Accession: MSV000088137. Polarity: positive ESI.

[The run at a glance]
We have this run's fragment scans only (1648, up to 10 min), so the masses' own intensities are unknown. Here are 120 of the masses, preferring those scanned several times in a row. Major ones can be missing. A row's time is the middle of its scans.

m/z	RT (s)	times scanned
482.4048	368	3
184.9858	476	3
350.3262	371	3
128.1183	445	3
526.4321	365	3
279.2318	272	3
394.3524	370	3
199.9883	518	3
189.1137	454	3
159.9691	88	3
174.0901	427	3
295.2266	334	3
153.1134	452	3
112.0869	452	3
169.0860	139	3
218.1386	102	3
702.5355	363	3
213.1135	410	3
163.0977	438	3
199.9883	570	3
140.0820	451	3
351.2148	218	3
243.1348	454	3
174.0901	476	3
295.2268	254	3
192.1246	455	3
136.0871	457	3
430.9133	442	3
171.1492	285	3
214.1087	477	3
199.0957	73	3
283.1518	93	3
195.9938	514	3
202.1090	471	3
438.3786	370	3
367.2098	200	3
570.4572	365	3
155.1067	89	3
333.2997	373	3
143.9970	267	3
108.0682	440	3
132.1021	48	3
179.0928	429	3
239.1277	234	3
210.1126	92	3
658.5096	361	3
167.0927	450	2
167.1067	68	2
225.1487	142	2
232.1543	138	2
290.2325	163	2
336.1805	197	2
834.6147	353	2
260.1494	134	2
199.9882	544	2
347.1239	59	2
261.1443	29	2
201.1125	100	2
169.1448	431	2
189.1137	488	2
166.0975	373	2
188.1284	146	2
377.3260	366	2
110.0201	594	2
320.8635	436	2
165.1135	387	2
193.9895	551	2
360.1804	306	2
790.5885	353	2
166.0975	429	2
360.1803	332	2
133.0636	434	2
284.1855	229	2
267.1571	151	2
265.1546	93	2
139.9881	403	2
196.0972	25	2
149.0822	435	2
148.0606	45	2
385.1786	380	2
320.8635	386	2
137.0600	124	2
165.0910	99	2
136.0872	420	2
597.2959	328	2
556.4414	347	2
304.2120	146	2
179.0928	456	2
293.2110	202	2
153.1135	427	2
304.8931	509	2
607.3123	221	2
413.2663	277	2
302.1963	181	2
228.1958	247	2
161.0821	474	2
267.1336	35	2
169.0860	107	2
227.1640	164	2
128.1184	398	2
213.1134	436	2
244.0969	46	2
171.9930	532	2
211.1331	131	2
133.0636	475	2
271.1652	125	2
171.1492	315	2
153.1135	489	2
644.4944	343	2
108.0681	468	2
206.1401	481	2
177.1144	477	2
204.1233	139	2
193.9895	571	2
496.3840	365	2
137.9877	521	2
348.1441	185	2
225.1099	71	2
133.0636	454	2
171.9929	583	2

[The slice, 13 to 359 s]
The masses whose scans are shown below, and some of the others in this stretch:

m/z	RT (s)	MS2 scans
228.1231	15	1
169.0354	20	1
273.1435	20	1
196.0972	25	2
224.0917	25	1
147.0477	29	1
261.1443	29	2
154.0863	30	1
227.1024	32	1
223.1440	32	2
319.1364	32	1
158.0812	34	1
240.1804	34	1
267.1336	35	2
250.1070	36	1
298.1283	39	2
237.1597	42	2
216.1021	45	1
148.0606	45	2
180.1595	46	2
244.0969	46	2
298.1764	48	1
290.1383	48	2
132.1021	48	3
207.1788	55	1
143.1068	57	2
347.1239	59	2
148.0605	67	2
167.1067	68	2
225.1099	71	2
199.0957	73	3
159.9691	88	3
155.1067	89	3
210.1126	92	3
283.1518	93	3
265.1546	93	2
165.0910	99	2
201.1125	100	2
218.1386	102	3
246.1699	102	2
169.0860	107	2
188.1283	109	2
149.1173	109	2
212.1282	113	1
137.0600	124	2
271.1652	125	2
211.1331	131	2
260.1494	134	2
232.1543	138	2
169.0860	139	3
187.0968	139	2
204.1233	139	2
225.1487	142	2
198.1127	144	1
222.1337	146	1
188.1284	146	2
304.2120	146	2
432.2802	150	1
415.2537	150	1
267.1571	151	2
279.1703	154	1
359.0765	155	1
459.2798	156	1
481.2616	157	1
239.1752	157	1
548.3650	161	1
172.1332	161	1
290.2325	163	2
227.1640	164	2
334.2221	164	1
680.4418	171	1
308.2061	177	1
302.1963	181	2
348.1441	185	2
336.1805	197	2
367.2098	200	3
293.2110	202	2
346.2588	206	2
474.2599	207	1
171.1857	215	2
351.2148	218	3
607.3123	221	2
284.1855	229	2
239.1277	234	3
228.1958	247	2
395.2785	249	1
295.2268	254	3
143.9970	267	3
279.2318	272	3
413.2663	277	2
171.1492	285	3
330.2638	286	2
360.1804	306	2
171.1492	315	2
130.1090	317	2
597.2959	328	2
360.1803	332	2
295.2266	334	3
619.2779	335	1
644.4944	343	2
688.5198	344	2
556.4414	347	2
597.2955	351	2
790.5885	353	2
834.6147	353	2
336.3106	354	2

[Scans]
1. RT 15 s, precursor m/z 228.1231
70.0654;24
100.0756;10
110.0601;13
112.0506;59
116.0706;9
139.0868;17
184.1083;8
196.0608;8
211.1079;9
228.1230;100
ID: Ion formula probably C11H18NO4+. A better scan would help confirm this.

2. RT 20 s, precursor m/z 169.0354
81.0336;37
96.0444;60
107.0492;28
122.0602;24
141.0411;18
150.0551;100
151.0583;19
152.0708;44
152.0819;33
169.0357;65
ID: Ion C5H5N4O3+, likely [M+H]+ of C5H4N4O3; structure open.

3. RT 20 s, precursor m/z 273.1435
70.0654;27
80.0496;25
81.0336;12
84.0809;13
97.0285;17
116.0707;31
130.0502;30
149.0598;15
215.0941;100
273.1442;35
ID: Ion formula probably C12H21N2O5+. A better scan would help confirm this. Confidence 0.65.
Fragment ions:
  273.1442: C12H21N2O5+ (precursor)
  149.0598: C9H9O2+
  130.0502: C5H8NO3+
  116.0707: C5H10NO2+
  97.0285: C5H5O2+
  84.0809: C5H10N+
  81.0336: C5H5O+
  80.0496: C5H6N+
  70.0654: C4H8N+

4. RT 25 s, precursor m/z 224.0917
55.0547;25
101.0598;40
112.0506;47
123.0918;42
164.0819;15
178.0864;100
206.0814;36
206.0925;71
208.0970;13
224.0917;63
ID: Ion C11H14NO4+, likely [M+H]+ of C11H13NO4; structure open.

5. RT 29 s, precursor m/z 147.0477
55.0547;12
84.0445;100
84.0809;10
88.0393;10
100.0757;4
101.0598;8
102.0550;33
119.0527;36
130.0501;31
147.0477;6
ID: Mass differences fit CO to 119.0527. Fragments with one fitting formula: 101.0598 C5H9O2+, 84.0445 C4H6NO+, 55.0547 C4H7+. Commonly read as 84.0445 (glutamate or glutamine fragment), though other structures fit. No formula scored well. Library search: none.

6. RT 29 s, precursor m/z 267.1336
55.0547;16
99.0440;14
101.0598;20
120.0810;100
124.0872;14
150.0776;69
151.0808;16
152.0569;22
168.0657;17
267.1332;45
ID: Ion formula probably C13H19N2O4+. Confidence 0.56.
Fragment ions:
  267.1332: C13H19N2O4+ (precursor)
  168.0657: C8H10NO3+ (C5H9NO lost)
  120.0810: C8H10N+
  101.0598: C5H9O2+
  99.0440: C5H7O2+
  55.0547: C4H7+

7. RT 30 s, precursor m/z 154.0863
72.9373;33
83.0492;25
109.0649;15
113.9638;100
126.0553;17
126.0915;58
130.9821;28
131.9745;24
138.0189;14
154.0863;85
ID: Ion formula probably C8H12NO2+.

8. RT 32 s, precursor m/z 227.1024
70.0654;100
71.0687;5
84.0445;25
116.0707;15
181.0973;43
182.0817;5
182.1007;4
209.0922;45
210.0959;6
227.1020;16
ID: [M+H]+ of C10H14N2O4; probably Cyclo(Pro-Glu), O=C(O)CCC1NC(=O)C2CCCN2C1=O or a near isomer. Confidence 0.74. Likely class: Carboxylic acids and derivatives.
Fragment ions:
  227.1020: C10H15N2O4+ (precursor)
  209.0922: C10H13N2O3+ (H2O lost)
  182.0817: C9H12NO3+ (CH3NO lost)
  181.0973: C9H13N2O2+ (CH2O2 lost)
  116.0707: C5H10NO2+
  84.0445: C4H6NO+
  70.0654: C4H8N+

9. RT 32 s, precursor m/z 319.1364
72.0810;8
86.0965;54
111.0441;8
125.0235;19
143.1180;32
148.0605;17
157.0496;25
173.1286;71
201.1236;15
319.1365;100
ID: Fragments with one fitting formula: 173.1286 C8H17N2O2+, 148.0605 C5H10NO4+, 143.1180 C7H15N2O+, 125.0235 C6H5O3+, 111.0441 C6H7O2+, 86.0965 C5H12N+, 72.0810 C4H10N+. Commonly read as 86.0965 (leucine or isoleucine immonium), though other structures fit. Ranked ion formulas (unconfirmed): C10H19N6O6+ 0.08. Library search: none.

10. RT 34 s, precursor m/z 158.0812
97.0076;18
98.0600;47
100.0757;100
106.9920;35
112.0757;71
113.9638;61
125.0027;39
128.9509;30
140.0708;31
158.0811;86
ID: Ion C7H12NO3+, likely [M+H]+ of C7H11NO3; structure open. Confidence 0.80.
Fragment ions:
  158.0811: C7H12NO3+ (precursor)
  140.0708: C7H10NO2+ (H2O lost)
  112.0757: C6H10NO+ (CH2O2 lost)
  100.0757: C5H10NO+ (C2H2O2 lost)
  98.0600: C5H8NO+ (C2H4O2 lost)
Structure candidates for C7H11NO3 [M+H]+, most likely first:
  N-acetylproline, CC(=O)N1CCCC1C(=O)O, p=0.14
  something else, p=0.86

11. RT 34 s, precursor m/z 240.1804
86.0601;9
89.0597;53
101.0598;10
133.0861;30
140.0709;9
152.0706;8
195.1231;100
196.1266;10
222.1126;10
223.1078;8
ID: Ion C10H26NO5+, likely [M+NH4]+ of C10H22O5; structure open. Confidence 0.86. Likely class: Organooxygen compounds.
Fragment ions:
  195.1231: C8H19O5+ (C2H7N lost)
  101.0598: C5H9O2+
  89.0597: C4H9O2+
Structure candidates for C10H22O5 [M+NH4]+, most likely first:
  3,6,9,12-Tetraoxatetradecan-1-ol, CCOCCOCCOCCOCCO, p=0.43
  something else, p=0.57

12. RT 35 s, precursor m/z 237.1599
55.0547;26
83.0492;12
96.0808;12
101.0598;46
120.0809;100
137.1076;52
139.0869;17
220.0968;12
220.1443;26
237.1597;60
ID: Ion C13H21N2O2+, likely [M+H]+ of C13H20N2O2; structure open. Confidence 0.73.
Fragment ions:
  237.1597: C13H21N2O2+ (precursor)
  139.0869: C7H11N2O+ (C6H10O lost)
  137.1076: C8H13N2+
  120.0809: C8H10N+
  101.0598: C5H9O2+
  96.0808: C6H10N+
  83.0492: C5H7O+
  55.0547: C4H7+

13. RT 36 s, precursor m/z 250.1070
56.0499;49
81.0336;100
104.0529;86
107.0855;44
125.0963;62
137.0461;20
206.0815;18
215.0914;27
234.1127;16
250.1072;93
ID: Ion formula probably C13H16NO4+. A better scan would help confirm this. Confidence 0.83.
Fragment ions:
  250.1072: C13H16NO4+ (precursor)
  206.0815: C11H12NO3+ (C2H4O lost)
  125.0963: C8H13O+
  107.0855: C8H11+
  81.0336: C5H5O+
  56.0499: C3H6N+

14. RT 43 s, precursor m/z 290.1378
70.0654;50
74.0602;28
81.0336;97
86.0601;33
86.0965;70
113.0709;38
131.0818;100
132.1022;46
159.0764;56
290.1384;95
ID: Ion formula probably C16H20NO4+. A better scan would help confirm this. Confidence 0.67.
Fragment ions:
  290.1384: C16H20NO4+ (precursor)
  132.1022: C6H14NO2+
  86.0965: C5H12N+
  86.0601: C4H8NO+
  81.0336: C5H5O+
  74.0602: C3H8NO+
  70.0654: C4H8N+

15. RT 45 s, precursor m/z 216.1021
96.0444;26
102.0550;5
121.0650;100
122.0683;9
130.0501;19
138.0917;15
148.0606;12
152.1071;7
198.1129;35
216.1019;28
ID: Ion formula probably C13H14NO2+. Confidence 0.62.
Fragment ions:
  216.1019: C13H14NO2+ (precursor)
  121.0650: C8H9O+ (C5H5NO lost)
  102.0550: C4H8NO2+
  96.0444: C5H6NO+

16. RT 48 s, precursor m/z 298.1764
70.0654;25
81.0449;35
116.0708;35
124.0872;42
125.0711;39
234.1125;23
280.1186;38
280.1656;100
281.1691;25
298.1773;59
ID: Ion C14H24N3O4+, likely [M+H]+ of C14H23N3O4; structure open. Confidence 0.79.
Fragment ions:
  298.1773: C14H24N3O4+ (precursor)
  280.1656: C14H22N3O3+ (H2O lost)
  234.1125: C13H16NO3+
  125.0711: C6H9N2O+
  124.0872: C6H10N3+
  116.0708: C5H10NO2+
  81.0449: C4H5N2+
  70.0654: C4H8N+
Structure candidates for C14H23N3O4 [M+H]+, most likely first:
  O=C(O)CCCCCCC(=O)NC(CO)Cc1cnc[nH]1 (in silico), p=0.21
  something else, p=0.79

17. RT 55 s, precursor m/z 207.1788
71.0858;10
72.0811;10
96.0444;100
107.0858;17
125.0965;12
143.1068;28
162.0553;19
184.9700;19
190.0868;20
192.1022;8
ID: No formula scored well. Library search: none.

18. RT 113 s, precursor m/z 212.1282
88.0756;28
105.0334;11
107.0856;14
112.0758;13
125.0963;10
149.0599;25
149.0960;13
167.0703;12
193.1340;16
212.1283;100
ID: Composition C11H18NO3+; not identified further. Confidence 0.98.
Fragment ions:
  212.1283: C11H18NO3+ (precursor)
  167.0703: C9H11O3+ (C2H7N lost)
  149.0960: C10H13O+ (CH5NO2 lost)
  149.0599: C9H9O2+
  125.0963: C8H13O+ (C3H5NO2 lost)
  107.0856: C8H11+
  105.0334: C7H5O+

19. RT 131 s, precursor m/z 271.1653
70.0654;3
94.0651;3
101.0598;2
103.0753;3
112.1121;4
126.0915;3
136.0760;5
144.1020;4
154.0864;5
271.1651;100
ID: Ion formula probably C13H23N2O4+. Confidence 0.61.
Fragment ions:
  271.1651: C13H23N2O4+ (precursor)
  154.0864: C8H12NO2+
  144.1020: C7H14NO2+
  136.0760: C8H10NO+
  126.0915: C7H12NO+
  112.1121: C7H14N+
  103.0753: C5H11O2+
  101.0598: C5H9O2+
  94.0651: C6H8N+
  70.0654: C4H8N+

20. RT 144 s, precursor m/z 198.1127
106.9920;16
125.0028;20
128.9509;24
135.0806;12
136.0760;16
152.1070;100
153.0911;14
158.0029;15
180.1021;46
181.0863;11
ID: Composition C10H16NO3+; not identified further. Confidence 0.99.
Fragment ions:
  181.0863: C10H13O3+ (NH3 lost)
  180.1021: C10H14NO2+ (H2O lost)
  153.0911: C9H13O2+ (CH3NO lost)
  152.1070: C9H14NO+ (CH2O2 lost)
  136.0760: C8H10NO+ (C2H6O2 lost)
  135.0806: C9H11O+ (CH5NO2 lost)

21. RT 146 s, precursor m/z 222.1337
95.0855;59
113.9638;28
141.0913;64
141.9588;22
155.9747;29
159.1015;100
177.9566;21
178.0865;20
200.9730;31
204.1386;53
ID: Ion C9H20NO5+, likely [M+NH4]+ of C9H16O5; structure open.

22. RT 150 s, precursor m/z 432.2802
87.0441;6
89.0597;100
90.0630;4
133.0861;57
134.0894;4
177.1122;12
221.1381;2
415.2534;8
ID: Likely Nonaethylene glycol, OCCOCCOCCOCCOCCOCCOCCOCCOCCO (C18H38O10, [M+NH4]+). Confidence 0.88. Likely class: Organooxygen compounds.
Fragment ions:
  415.2534: C18H39O10+ (NH3 lost)
  177.1122: C8H17O4+
  133.0861: C6H13O3+
  89.0597: C4H9O2+
  87.0441: C4H7O2+
Structure candidates for C18H38O10 [M+NH4]+, most likely first:
  Nonaethylene glycol, OCCOCCOCCOCCOCCOCCOCCOCCOCCO, p=0.88
  something else, p=0.12

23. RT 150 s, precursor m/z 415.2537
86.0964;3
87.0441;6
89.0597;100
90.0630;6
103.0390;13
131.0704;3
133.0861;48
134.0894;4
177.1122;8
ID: Elutes with scan 22, and the two masses fit one molecule, C18H38O10, as [M+NH4]+ there and [M+H]+ here. C18H38O10, [M+H]+: Nonaethylene glycol or an isomer (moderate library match). O(CCOCCO)CCOCCOCCOCCOCCOCCOCCO. Compound class: Organic oxygen compounds > Organooxygen compounds.
Fragment ions:
  177.1122: C8H17O4+
  133.0861: C6H13O3+
  131.0704: C6H11O3+
  89.0597: C4H9O2+
  87.0441: C4H7O2+

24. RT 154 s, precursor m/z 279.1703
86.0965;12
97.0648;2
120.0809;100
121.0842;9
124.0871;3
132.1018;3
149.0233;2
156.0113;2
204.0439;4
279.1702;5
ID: Tentative: H-Phe-Leu-OH (C15H22N2O3, [M+H]+), CC(C)CC(NC(=O)C(N)Cc1ccccc1)C(=O)O, or a close isomer. Could also be Phenylalanylisoleucine (CCC(C)C(NC(=O)C(N)Cc1ccccc1)C(=O)O). Class: Organic acids and derivatives / Carboxylic acids and derivatives.
Fragment ions:
  279.1702: C15H23N2O3+ (precursor)
  132.1018: C6H14NO2+
  120.0809: C8H10N+
  86.0965: C5H12N+

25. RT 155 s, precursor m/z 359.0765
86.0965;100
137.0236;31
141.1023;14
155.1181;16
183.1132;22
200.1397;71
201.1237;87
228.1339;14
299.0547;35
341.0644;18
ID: Mass differences fit C2H4O2 to 299.0547. Fragments with one fitting formula: 155.1181 C8H15N2O+, 141.1023 C7H13N2O+, 86.0965 C5H12N+. Commonly read as 86.0965 (leucine or isoleucine immonium), though other structures fit. No formula scored well. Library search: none.

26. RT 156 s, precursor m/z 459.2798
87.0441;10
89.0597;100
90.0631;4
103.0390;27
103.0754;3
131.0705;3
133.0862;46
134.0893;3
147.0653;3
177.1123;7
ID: Likely decaethylene glycol, OCCOCCOCCOCCOCCOCCOCCOCCOCCOCCO (C20H42O11, [M+H]+). Confidence 0.79. Likely class: Organooxygen compounds.
Fragment ions:
  177.1123: C8H17O4+
  133.0862: C6H13O3+
  103.0390: C4H7O3+
  89.0597: C4H9O2+
  87.0441: C4H7O2+
Structure candidates for C20H42O11 [M+H]+, most likely first:
  decaethylene glycol, OCCOCCOCCOCCOCCOCCOCCOCCOCCOCCO, p=0.79
  something else, p=0.21

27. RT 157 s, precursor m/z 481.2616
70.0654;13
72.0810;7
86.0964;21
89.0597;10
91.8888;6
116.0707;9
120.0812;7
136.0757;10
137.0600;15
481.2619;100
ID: Appears at about the same time as scan 26, and the two masses fit one molecule, C20H42O11, as [M+H]+ there and [M+Na]+ here. From this scan alone: Fragments with one fitting formula: 137.0600 C8H9O2+, 136.0757 C8H10NO+, 120.0812 C8H10N+, 116.0707 C5H10NO2+, 89.0597 C4H9O2+, 86.0964 C5H12N+, 72.0810 C4H10N+, 70.0654 C4H8N+. Commonly read as 136.0757 (tyrosine immonium), 120.0812 (phenylalanine immonium), 89.0597 (polyethylene glycol unit), though other structures fit. Ranked ion formulas (unconfirmed): C29H38ClN2O2+ 0.38. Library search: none.

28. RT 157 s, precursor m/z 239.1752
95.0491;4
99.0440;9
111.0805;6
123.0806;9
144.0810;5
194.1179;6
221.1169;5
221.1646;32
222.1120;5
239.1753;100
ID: Ion C13H23N2O2+, likely [M+H]+ of C13H22N2O2; structure open. Confidence 0.73.
Fragment ions:
  239.1753: C13H23N2O2+ (precursor)
  221.1646: C13H21N2O+ (H2O lost)
  194.1179: C11H16NO2+ (C2H7N lost)
  144.0810: C10H10N+
  123.0806: C8H11O+
  111.0805: C7H11O+
  99.0440: C5H7O2+
  95.0491: C6H7O+

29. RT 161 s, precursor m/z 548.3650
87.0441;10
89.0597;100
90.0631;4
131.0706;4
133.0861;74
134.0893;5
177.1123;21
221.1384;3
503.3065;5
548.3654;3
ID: Ion C24H54NO12+, likely [M+NH4]+ of C24H50O12; structure open. Confidence 0.94. Likely class: Organooxygen compounds.
Fragment ions:
  548.3654: C24H54NO12+ (precursor)
  503.3065: C22H47O12+ (C2H7N lost)
  177.1123: C8H17O4+
  133.0861: C6H13O3+
  89.0597: C4H9O2+
  87.0441: C4H7O2+
Structure candidates for C24H50O12 [M+NH4]+, most likely first:
  CCOCCOCCOCCOCCOCCOCCOCCOCCOCCOCCOCCO (in silico), p=0.13
  something else, p=0.87

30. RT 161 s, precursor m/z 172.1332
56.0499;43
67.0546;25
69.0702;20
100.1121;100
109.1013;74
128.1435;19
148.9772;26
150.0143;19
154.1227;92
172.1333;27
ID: Composition C9H18NO2+; not identified further. Confidence 0.97.
Fragment ions:
  172.1333: C9H18NO2+ (precursor)
  154.1227: C9H16NO+ (H2O lost)
  128.1435: C8H18N+ (CO2 lost)
  109.1013: C8H13+ (CH5NO2 lost)
  100.1121: C6H14N+ (C3H4O2 lost)
  69.0702: C5H9+
  67.0546: C5H7+
  56.0499: C3H6N+

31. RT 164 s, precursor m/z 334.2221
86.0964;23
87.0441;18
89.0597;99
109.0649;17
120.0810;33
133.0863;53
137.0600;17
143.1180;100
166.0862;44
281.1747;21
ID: Ion formula probably C16H32NO6+. This ion alone may not settle the call. Confidence 0.69.
Fragment ions:
  281.1747: C16H25O4+ (2 H2O + NH3 lost)
  166.0862: C9H12NO2+
  137.0600: C8H9O2+
  133.0863: C6H13O3+
  120.0810: C8H10N+
  109.0649: C7H9O+
  89.0597: C4H9O2+
  87.0441: C4H7O2+
  86.0964: C5H12N+

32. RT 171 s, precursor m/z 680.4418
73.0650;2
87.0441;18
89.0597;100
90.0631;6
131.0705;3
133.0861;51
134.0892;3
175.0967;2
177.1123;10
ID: Ion C30H66NO15+, likely [M+NH4]+ of C30H62O15; structure open. Confidence 0.87. Likely class: Organooxygen compounds.
Fragment ions:
  177.1123: C8H17O4+
  133.0861: C6H13O3+
  89.0597: C4H9O2+
  87.0441: C4H7O2+
Structure candidates for C30H62O15 [M+NH4]+, most likely first:
  CCOCCOCCOCCOCCOCCOCCOCCOCCOCCOCCOCCOCCOCCOCCO, p=0.43
  OCCOCCOCCOCCOCCOCCOCCCCOCCOCCOCCOCCOCCOCCOCCO, p=0.17
  something else, p=0.40

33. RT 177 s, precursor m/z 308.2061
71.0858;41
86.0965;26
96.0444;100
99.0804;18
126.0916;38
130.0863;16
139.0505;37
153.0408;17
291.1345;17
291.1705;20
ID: Ion formula probably C14H30NO6+. Confidence 0.59.
Fragment ions:
  130.0863: C6H12NO2+
  126.0916: C7H12NO+
  99.0804: C6H11O+
  96.0444: C5H6NO+
  86.0965: C5H12N+
  71.0858: C5H11+

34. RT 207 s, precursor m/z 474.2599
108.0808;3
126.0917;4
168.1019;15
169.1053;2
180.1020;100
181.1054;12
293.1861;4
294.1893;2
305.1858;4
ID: Ranked ion formulas (unconfirmed): C25H36N3O6+ 0.60. The first would be C25H35N3O6 as [M+H]+. Assuming C25H36N3O6+: assigned product ions: 305.1858 C17H25N2O3+, 180.1020 C10H14NO2+, 168.1019 C9H14NO2+, 126.0917 C7H12NO+. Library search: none.

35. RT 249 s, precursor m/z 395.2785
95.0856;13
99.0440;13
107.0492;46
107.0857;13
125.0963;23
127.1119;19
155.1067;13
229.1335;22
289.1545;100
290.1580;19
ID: Ion formula probably C23H39O5+. A better scan would help confirm this. Confidence 0.76.
Fragment ions:
  155.1067: C9H15O2+
  127.1119: C8H15O+
  125.0963: C8H13O+
  107.0857: C8H11+
  107.0492: C7H7O+
  99.0440: C5H7O2+
  95.0856: C7H11+

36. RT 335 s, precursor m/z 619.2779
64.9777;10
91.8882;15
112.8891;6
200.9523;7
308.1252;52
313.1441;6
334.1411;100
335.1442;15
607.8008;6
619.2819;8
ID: Tentatively O=C(C1C(C=CC=Cc2ccc3c(c2)OCO3)C(C=Cc2ccc3c(c2)OCO3)C1C(=O)N1CCCCC1)N1CCCCC1 or a related isomer (C36H40N2O6, [M+Na]+). Confidence 0.51. Likely class: Benzodioxoles. This ion alone may not settle the call.
Fragment ions:
  619.2819: C36H40N2NaO6+ (precursor)
  334.1411: C19H21NNaO3+
  313.1441: C19H21O4+
  308.1252: C17H19NNaO3+

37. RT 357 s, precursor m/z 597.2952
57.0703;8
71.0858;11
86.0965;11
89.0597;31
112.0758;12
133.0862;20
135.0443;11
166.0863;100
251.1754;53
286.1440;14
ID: Ion C36H41N2O6+, likely [M+H]+ of C36H40N2O6; structure open. Confidence 0.93. Likely class: Benzodioxoles.
Fragment ions:
  286.1440: C17H20NO3+
  251.1754: C14H23N2O2+
  166.0863: C9H12NO2+
  135.0443: C8H7O2+
  112.0758: C6H10NO+
  86.0965: C5H12N+
  71.0858: C5H11+
  57.0703: C4H9+
Structure candidates for C36H40N2O6 [M+H]+, most likely first:
  O=C(C1C(C=CC=Cc2ccc3c(c2)OCO3)C(C=Cc2ccc3c(c2)OCO3)C1C(=O)N1CCCCC1)N1CCCCC1, p=0.15
  something else, p=0.85

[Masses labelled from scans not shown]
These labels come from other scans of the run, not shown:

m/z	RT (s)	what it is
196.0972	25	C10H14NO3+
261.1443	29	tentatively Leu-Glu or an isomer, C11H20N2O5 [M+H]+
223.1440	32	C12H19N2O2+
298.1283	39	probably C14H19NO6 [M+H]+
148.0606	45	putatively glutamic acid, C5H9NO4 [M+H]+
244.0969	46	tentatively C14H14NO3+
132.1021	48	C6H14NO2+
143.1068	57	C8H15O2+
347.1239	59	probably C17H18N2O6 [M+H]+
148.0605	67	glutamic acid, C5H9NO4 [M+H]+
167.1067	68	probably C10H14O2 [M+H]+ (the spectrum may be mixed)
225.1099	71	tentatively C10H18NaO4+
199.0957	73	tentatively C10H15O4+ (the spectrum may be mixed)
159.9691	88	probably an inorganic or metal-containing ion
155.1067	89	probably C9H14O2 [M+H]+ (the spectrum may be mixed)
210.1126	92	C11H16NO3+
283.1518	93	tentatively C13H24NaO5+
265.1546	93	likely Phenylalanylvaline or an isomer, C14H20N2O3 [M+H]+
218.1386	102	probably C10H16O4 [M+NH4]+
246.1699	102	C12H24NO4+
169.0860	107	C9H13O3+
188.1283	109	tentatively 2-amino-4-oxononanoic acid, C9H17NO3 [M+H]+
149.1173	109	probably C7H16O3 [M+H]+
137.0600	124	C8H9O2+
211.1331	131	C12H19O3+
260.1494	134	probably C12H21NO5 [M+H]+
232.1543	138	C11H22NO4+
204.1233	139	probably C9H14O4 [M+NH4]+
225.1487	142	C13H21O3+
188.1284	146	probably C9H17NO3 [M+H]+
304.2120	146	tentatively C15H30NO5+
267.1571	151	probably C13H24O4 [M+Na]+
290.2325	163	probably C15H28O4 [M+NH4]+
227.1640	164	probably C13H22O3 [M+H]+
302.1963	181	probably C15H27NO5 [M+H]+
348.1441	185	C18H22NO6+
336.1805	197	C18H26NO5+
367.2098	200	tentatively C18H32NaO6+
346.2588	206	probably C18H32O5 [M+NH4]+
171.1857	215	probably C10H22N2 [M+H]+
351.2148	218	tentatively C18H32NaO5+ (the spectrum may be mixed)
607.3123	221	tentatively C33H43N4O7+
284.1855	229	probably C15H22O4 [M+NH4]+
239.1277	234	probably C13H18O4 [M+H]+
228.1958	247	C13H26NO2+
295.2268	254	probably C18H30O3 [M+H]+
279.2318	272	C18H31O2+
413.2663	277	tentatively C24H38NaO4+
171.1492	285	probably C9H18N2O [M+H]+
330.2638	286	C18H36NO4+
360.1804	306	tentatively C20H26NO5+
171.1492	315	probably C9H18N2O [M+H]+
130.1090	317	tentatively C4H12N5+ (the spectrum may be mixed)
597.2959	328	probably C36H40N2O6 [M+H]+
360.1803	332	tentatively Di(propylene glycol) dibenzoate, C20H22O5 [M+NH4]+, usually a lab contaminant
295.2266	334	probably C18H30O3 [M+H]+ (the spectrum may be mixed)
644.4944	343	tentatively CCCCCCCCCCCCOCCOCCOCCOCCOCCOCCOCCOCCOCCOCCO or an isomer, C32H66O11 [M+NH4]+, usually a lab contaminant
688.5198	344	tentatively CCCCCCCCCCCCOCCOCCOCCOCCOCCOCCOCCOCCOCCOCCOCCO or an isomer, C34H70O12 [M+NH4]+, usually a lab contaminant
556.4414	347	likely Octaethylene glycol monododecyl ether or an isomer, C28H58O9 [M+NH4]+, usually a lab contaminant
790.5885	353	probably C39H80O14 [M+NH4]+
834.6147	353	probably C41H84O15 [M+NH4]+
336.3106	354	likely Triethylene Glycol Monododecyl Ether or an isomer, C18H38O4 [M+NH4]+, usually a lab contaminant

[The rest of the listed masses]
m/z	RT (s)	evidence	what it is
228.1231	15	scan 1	tentatively C11H18NO4+
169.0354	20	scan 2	probably C5H4N4O3 [M+H]+
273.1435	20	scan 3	tentatively C12H21N2O5+
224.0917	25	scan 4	probably C11H13NO4 [M+H]+
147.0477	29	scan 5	not assigned
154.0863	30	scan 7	tentatively C8H12NO2+
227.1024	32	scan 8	likely Cyclo(Pro-Glu) or an isomer, C10H14N2O4 [M+H]+
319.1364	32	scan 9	not assigned
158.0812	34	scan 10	probably C7H11NO3 [M+H]+
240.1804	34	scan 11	probably C10H22O5 [M+NH4]+
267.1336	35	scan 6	tentatively C13H19N2O4+
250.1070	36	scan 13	tentatively C13H16NO4+
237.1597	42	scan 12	probably C13H20N2O2 [M+H]+
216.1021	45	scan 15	tentatively C13H14NO2+
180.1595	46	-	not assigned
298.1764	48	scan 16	probably C14H23N3O4 [M+H]+
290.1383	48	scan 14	tentatively C16H20NO4+
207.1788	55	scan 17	not assigned
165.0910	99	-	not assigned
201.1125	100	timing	probably [M+H]+ of the molecule that gives 218.1386 (C10H16O4)
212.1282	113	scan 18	C11H18NO3+
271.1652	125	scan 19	tentatively C13H23N2O4+
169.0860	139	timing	probably [M+H-H2O]+ of the molecule that gives 204.1233 (C9H14O4)
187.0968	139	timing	probably [M+H]+ of the molecule that gives 204.1233 (C9H14O4)
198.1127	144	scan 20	C10H16NO3+
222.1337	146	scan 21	probably C9H16O5 [M+NH4]+
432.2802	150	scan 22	likely Nonaethylene glycol, C18H38O10 [M+NH4]+, usually a lab contaminant
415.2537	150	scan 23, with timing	probably [M+H]+ of the molecule that gives 432.2802 (likely Nonaethylene glycol), usually a lab contaminant
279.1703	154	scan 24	tentatively H-Phe-Leu-OH or an isomer, C15H22N2O3 [M+H]+
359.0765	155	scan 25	not assigned
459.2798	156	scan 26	likely decaethylene glycol, C20H42O11 [M+H]+, usually a lab contaminant
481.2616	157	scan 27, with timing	probably [M+Na]+ of the molecule that gives 459.2798 (likely decaethylene glycol), usually a lab contaminant
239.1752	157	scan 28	probably C13H22N2O2 [M+H]+
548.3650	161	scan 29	probably C24H50O12 [M+NH4]+, in a PEG-type series, so probably a contaminant
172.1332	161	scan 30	C9H18NO2+
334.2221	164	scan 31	tentatively C16H32NO6+
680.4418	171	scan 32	probably C30H62O15 [M+NH4]+, in a PEG-type series, so probably a contaminant
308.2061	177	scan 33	tentatively C14H30NO6+
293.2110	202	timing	probably [M+H-2H2O]+ of the molecule that gives 346.2588 (C18H32O5)
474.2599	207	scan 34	not assigned
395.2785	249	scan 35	tentatively C23H39O5+
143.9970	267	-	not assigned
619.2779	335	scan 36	tentatively O=C(C1C(C=CC=Cc2ccc3c(c2)OCO3)C(C=Cc2ccc3c(c2)OCO3)C1C(=O)N1CCCCC1)N1CCCCC1 or an isomer, C36H40N2O6 [M+Na]+
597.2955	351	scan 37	probably C36H40N2O6 [M+H]+

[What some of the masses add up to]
- At 102 s, 2 masses probably come from one molecule, C10H16O4: 218.1386 [M+NH4]+ and 201.1125 [M+H]+.
- At 139 s, 3 masses probably come from one molecule, C9H14O4: 204.1233 [M+NH4]+, 187.0968 [M+H]+ and 169.0860 [M+H-H2O]+.
- At 150 s, 2 masses probably come from one molecule, likely Nonaethylene glycol (C18H38O10), usually a lab contaminant: 432.2802 [M+NH4]+ and 415.2537 [M+H]+.
- At 156 s, 2 masses probably come from one molecule, likely decaethylene glycol (C20H42O11), usually a lab contaminant: 459.2798 [M+H]+ and 481.2616 [M+Na]+.
- At 206 s, 2 masses probably come from one molecule, C18H32O5: 346.2588 [M+NH4]+ and 293.2110 [M+H-2H2O]+.